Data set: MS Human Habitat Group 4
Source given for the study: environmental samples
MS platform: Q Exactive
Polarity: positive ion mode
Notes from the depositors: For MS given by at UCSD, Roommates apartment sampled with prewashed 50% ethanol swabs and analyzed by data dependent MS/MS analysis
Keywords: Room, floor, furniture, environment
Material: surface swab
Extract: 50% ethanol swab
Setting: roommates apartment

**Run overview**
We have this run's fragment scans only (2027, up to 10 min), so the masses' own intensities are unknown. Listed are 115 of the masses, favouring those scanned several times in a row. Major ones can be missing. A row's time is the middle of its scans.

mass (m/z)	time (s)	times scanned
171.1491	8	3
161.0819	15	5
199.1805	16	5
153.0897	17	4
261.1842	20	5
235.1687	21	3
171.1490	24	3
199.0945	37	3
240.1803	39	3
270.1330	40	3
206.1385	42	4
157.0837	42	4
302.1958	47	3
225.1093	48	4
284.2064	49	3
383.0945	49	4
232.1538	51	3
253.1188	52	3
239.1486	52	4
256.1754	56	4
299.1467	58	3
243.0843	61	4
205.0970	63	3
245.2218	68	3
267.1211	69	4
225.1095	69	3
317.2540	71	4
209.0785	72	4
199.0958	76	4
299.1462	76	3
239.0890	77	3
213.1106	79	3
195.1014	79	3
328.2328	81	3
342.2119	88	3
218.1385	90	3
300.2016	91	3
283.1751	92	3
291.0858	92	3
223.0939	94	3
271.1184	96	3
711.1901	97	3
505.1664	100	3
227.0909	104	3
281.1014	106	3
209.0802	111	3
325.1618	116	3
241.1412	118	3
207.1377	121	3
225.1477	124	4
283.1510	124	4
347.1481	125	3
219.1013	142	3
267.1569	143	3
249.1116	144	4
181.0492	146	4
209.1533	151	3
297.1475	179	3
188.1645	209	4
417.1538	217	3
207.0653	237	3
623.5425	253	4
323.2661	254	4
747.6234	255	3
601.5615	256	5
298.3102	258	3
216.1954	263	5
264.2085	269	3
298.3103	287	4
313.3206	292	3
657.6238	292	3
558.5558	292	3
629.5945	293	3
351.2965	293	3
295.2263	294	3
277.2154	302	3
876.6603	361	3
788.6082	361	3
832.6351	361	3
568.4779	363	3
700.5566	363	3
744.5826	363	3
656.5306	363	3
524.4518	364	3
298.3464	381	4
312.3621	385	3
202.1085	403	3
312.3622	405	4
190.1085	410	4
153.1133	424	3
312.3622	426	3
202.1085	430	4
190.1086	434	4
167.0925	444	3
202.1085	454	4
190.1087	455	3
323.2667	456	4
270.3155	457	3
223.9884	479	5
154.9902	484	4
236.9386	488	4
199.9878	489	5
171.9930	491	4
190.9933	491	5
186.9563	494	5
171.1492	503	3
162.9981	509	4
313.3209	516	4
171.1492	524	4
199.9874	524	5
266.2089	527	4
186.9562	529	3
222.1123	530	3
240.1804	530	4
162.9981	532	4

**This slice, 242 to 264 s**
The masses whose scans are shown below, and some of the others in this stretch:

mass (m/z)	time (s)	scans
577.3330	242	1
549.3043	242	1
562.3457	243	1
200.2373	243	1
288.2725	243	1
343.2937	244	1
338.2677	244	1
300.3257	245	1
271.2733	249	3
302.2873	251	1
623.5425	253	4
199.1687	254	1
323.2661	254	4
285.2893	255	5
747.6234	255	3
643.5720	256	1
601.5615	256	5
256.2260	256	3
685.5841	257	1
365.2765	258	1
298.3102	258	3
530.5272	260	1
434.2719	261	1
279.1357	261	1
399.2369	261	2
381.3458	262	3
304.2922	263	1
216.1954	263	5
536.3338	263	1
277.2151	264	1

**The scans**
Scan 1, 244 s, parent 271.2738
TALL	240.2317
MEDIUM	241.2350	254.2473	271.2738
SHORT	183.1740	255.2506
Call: [M+H]+ of C16H34N2O; a weak lead is N-[3-(methylamino)propyl]dodecanamide, CCCCCCCCCCCC(=O)NCCCNC or something close to it. (p = 0.66).
Fragment ions:
271.2738: C16H35N2O+ (precursor)
254.2473: C16H32NO+ loss of NH3
240.2317: C15H30NO+ loss of CH5N

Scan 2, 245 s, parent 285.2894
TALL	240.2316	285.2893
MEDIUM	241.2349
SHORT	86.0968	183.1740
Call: Likely N-[3-(Dimethylamino)propyl]dodecanamide, CCCCCCCCCCCC(=O)NCCCN(C)C or a close isomer (C17H36N2O, [M+H]+). (p = 0.74). Likely class: Fatty Acyls.
Fragment ions:
285.2893: C17H37N2O+ (precursor)
240.2316: C15H30NO+ loss of C2H7N

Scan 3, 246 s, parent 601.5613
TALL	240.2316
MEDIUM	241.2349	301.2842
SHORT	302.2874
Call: Ion formula probably C34H73N4O4+. (p = 0.87).
Fragment ions:
301.2842: C17H37N2O2+
240.2316: C15H30NO+

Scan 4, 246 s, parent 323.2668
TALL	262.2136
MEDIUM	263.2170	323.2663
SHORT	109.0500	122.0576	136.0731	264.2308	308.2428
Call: [M+Na]+ of C17H36N2O2; a weak lead is lauramidopropyl dimethylamine oxide, CCCCCCCCCCCC(=O)NCCC[N+](C)(C)[O-] or something close to it. (p = 0.66). Likely class: Fatty Acyls. This ion alone may not settle the call.
Fragment ions:
323.2663: C17H36N2NaO2+ (precursor)
264.2308: C15H31NNaO+ loss of C2H5NO
262.2136: C15H29NNaO+ loss of C2H7NO

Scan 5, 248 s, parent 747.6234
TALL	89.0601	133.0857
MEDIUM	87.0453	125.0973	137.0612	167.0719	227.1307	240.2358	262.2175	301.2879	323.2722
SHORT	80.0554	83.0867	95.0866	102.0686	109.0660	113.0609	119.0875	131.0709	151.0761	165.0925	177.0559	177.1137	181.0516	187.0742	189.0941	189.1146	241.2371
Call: By mass alone: 133.0857 C6H13O3+, 89.0601 C4H9O2+. Commonly read as 133.0857 (polyethylene glycol unit), 89.0601 (polyethylene glycol unit), though other structures fit.

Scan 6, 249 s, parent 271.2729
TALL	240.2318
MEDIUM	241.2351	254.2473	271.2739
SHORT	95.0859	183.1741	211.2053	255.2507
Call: [M+H]+ of C16H34N2O; a weak lead is N-[3-(methylamino)propyl]dodecanamide, CCCCCCCCCCCC(=O)NCCCNC or something close to it. (p = 0.66).
Fragment ions:
271.2739: C16H35N2O+ (precursor)
254.2473: C16H32NO+ loss of NH3
240.2318: C15H30NO+ loss of CH5N

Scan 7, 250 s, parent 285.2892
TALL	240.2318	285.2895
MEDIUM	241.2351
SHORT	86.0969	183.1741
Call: Likely N-[3-(Dimethylamino)propyl]dodecanamide, CCCCCCCCCCCC(=O)NCCCN(C)C or a close isomer (C17H36N2O, [M+H]+). (p = 0.74). Likely class: Fatty Acyls.
Fragment ions:
285.2895: C17H37N2O+ (precursor)
240.2318: C15H30NO+ loss of C2H7N

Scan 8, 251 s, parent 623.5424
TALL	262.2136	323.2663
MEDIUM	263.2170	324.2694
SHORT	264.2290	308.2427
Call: Comes out with scan 4, and the two masses fit one molecule, C17H36N2O2, as [M+Na]+ there and [2M+Na]+ here. So this ion is probably C34H72N4NaO4+.
Fragment ions:
262.2136: C15H29NNaO+

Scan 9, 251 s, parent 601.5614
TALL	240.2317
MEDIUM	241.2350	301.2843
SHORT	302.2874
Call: Appears at about the same time as scan 4, and together they fit one molecule, C17H36N2O2, as [M+Na]+ there and [2M+H]+ here. The ion is then C34H73N4O4+.
Fragment ions:
301.2843: C17H37N2O2+
240.2317: C15H30NO+

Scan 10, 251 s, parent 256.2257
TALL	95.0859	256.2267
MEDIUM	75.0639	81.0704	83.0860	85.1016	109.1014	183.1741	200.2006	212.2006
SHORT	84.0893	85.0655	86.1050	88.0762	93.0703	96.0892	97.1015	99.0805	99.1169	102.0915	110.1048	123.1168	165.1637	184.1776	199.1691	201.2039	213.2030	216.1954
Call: Ion formula C15H30NO2+; adduct and structure open. (p = 0.96).
Fragment ions:
256.2267: C15H30NO2+ (precursor)
216.1954: C12H26NO2+ loss of C3H4
212.2006: C13H26NO+ loss of C2H4O
200.2006: C12H26NO+ loss of C3H4O
183.1741: C12H23O+ loss of C3H7NO
165.1637: C12H21+ loss of C3H9NO2
123.1168: C9H15+ loss of C6H15NO2
109.1014: C8H13+ loss of C7H17NO2
97.1015: C7H13+ loss of C8H17NO2
95.0859: C7H11+ loss of C8H19NO2
85.1016: C6H13+ loss of C9H17NO2
83.0860: C6H11+ loss of C9H19NO2
81.0704: C6H9+ loss of C9H21NO2

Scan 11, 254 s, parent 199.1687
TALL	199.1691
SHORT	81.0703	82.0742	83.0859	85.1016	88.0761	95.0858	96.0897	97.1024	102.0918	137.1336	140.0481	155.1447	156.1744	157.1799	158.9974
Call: Likely formula C12H22O2 ([M+H]+, ion C12H23O2+). (p = 0.87).
Fragment ions:
199.1691: C12H23O2+ (precursor)
95.0858: C7H11+ loss of C5H12O2
85.1016: C6H13+ loss of C6H10O2
83.0859: C6H11+ loss of C6H12O2
81.0703: C6H9+ loss of C6H14O2
Ranked candidates for C12H22O2 [M+H]+:
13% 3-Oxododecanal, CCCCCCCCCC(=O)CC=O
5% 3-Heptyldihydro-5-methyl-2(3H)-furanone, CCCCCCCC1CC(C)OC1=O
82% none of these

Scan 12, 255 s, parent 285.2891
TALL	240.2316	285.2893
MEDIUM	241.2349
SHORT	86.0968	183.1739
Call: Likely N-[3-(Dimethylamino)propyl]dodecanamide, CCCCCCCCCCCC(=O)NCCCN(C)C or a close isomer (C17H36N2O, [M+H]+). (p = 0.74). Likely class: Fatty Acyls.
Fragment ions:
285.2893: C17H37N2O+ (precursor)
240.2316: C15H30NO+ loss of C2H7N

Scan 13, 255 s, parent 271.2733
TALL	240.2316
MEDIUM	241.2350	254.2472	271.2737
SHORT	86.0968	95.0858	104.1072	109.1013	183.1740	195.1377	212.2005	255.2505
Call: [M+H]+ of C16H34N2O; a weak lead is N-[3-(methylamino)propyl]dodecanamide, CCCCCCCCCCCC(=O)NCCCNC or something close to it. (p = 0.65).
Fragment ions:
271.2737: C16H35N2O+ (precursor)
254.2472: C16H32NO+ loss of NH3
240.2316: C15H30NO+ loss of CH5N
212.2005: C13H26NO+ loss of C3H9N

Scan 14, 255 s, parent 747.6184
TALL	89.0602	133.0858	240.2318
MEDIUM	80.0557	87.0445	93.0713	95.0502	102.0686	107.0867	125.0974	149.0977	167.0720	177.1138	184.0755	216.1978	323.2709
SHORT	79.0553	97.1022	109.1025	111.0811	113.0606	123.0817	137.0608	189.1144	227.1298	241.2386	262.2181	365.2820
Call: By mass alone: 133.0858 C6H13O3+, 89.0602 C4H9O2+, 87.0445 C4H7O2+. Commonly read as 133.0858 (polyethylene glycol unit), 89.0602 (polyethylene glycol unit), though other structures fit.

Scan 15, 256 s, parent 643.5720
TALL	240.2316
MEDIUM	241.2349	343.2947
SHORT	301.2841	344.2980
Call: Tentative formulas, best first: C36H75N4O5+ 0.09.

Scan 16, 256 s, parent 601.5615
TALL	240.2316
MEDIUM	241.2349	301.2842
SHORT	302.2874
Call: Appears at about the same time as scan 4, and together they fit one molecule, C17H36N2O2, as [M+Na]+ there and [2M+H]+ here. The ion is then C34H73N4O4+.
Fragment ions:
301.2842: C17H37N2O2+
240.2316: C15H30NO+

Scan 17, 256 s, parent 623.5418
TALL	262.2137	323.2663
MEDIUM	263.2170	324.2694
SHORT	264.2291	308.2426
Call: Appears at about the same time as scan 4, and together they fit one molecule, C17H36N2O2, as [M+Na]+ there and [2M+Na]+ here. The ion is then C34H72N4NaO4+.
Fragment ions:
262.2137: C15H29NNaO+

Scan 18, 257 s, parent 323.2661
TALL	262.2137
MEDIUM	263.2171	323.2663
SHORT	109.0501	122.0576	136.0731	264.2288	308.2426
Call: Likely lauramidopropyl dimethylamine oxide, CCCCCCCCCCCC(=O)NCCC[N+](C)(C)[O-] or a close isomer (C17H36N2O2, [M+Na]+). (p = 0.71). Likely class: Fatty Acyls. This ion alone may not settle the call.
Fragment ions:
323.2663: C17H36N2NaO2+ (precursor)
262.2137: C15H29NNaO+ loss of C2H7NO

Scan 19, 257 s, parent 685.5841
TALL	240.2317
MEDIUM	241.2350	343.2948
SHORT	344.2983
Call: Ion formula C38H77N4O6+; adduct and structure open. (p = 0.97).
Fragment ions:
343.2948: C19H39N2O3+
240.2317: C15H30NO+

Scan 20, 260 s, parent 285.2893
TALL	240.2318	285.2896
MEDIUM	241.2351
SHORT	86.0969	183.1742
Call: Likely N-[3-(Dimethylamino)propyl]dodecanamide, CCCCCCCCCCCC(=O)NCCCN(C)C or a close isomer (C17H36N2O, [M+H]+). (p = 0.74). Likely class: Fatty Acyls.
Fragment ions:
285.2896: C17H37N2O+ (precursor)
240.2318: C15H30NO+ loss of C2H7N

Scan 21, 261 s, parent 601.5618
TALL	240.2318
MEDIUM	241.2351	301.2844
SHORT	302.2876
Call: Elutes with scan 18, and the two masses fit one molecule, C17H36N2O2, as [M+Na]+ there and [2M+H]+ here. The ion is then C34H73N4O4+.
Fragment ions:
301.2844: C17H37N2O2+
240.2318: C15H30NO+

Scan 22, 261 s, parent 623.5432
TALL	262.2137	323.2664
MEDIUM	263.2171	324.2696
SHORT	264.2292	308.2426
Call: Appears at about the same time as scan 18, and together they fit one molecule, C17H36N2O2, as [M+Na]+ there and [2M+Na]+ here. That would make the ion C34H72N4NaO4+.
Fragment ions:
262.2137: C15H29NNaO+

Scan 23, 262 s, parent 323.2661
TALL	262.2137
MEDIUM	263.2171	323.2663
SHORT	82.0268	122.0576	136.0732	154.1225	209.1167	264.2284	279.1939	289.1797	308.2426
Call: Likely lauramidopropyl dimethylamine oxide, CCCCCCCCCCCC(=O)NCCC[N+](C)(C)[O-] or a close isomer (C17H36N2O2, [M+Na]+). (p = 0.71). Likely class: Fatty Acyls. This ion alone may not settle the call.
Fragment ions:
323.2663: C17H36N2NaO2+ (precursor)
262.2137: C15H29NNaO+ loss of C2H7NO

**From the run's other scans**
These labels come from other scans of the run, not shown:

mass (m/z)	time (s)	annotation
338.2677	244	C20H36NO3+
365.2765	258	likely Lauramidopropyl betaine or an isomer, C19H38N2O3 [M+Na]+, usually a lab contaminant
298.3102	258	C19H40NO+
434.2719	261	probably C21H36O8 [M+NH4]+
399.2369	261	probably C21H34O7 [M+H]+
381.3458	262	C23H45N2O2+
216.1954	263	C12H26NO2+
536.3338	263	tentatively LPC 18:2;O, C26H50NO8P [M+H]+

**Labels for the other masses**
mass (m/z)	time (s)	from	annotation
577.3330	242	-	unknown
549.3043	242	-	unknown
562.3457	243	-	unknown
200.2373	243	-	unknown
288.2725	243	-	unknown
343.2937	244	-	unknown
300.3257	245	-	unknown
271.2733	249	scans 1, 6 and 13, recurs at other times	tentatively N-[3-(methylamino)propyl]dodecanamide or an isomer, C16H34N2O [M+H]+, usually a lab contaminant (perhaps background, or a peak's tail)
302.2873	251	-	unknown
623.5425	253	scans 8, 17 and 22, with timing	probably [2M+Na]+ of the molecule that gives 323.2661 (likely lauramidopropyl dimethylamine oxide or an isomer), usually a lab contaminant
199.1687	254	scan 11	probably C12H22O2 [M+H]+
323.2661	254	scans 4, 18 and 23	likely lauramidopropyl dimethylamine oxide or an isomer, C17H36N2O2 [M+Na]+, usually a lab contaminant
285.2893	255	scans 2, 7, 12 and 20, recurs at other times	likely N-[3-(Dimethylamino)propyl]dodecanamide or an isomer, C17H36N2O [M+H]+, usually a lab contaminant (perhaps background, or a peak's tail)
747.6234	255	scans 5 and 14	unknown
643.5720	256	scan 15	unknown
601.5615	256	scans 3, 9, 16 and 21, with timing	probably [2M+H]+ of the molecule that gives 323.2661 (likely lauramidopropyl dimethylamine oxide or an isomer), usually a lab contaminant
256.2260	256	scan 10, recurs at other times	C15H30NO2+ (perhaps background, or a peak's tail)
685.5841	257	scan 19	C38H77N4O6+
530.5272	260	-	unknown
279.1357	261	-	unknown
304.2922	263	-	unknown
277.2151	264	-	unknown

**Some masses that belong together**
- At 254 s, 3 masses probably come from one molecule, likely lauramidopropyl dimethylamine oxide or an isomer (C17H36N2O2), usually a lab contaminant: 323.2661 [M+Na]+, 601.5615 [2M+H]+ and 623.5425 [2M+Na]+.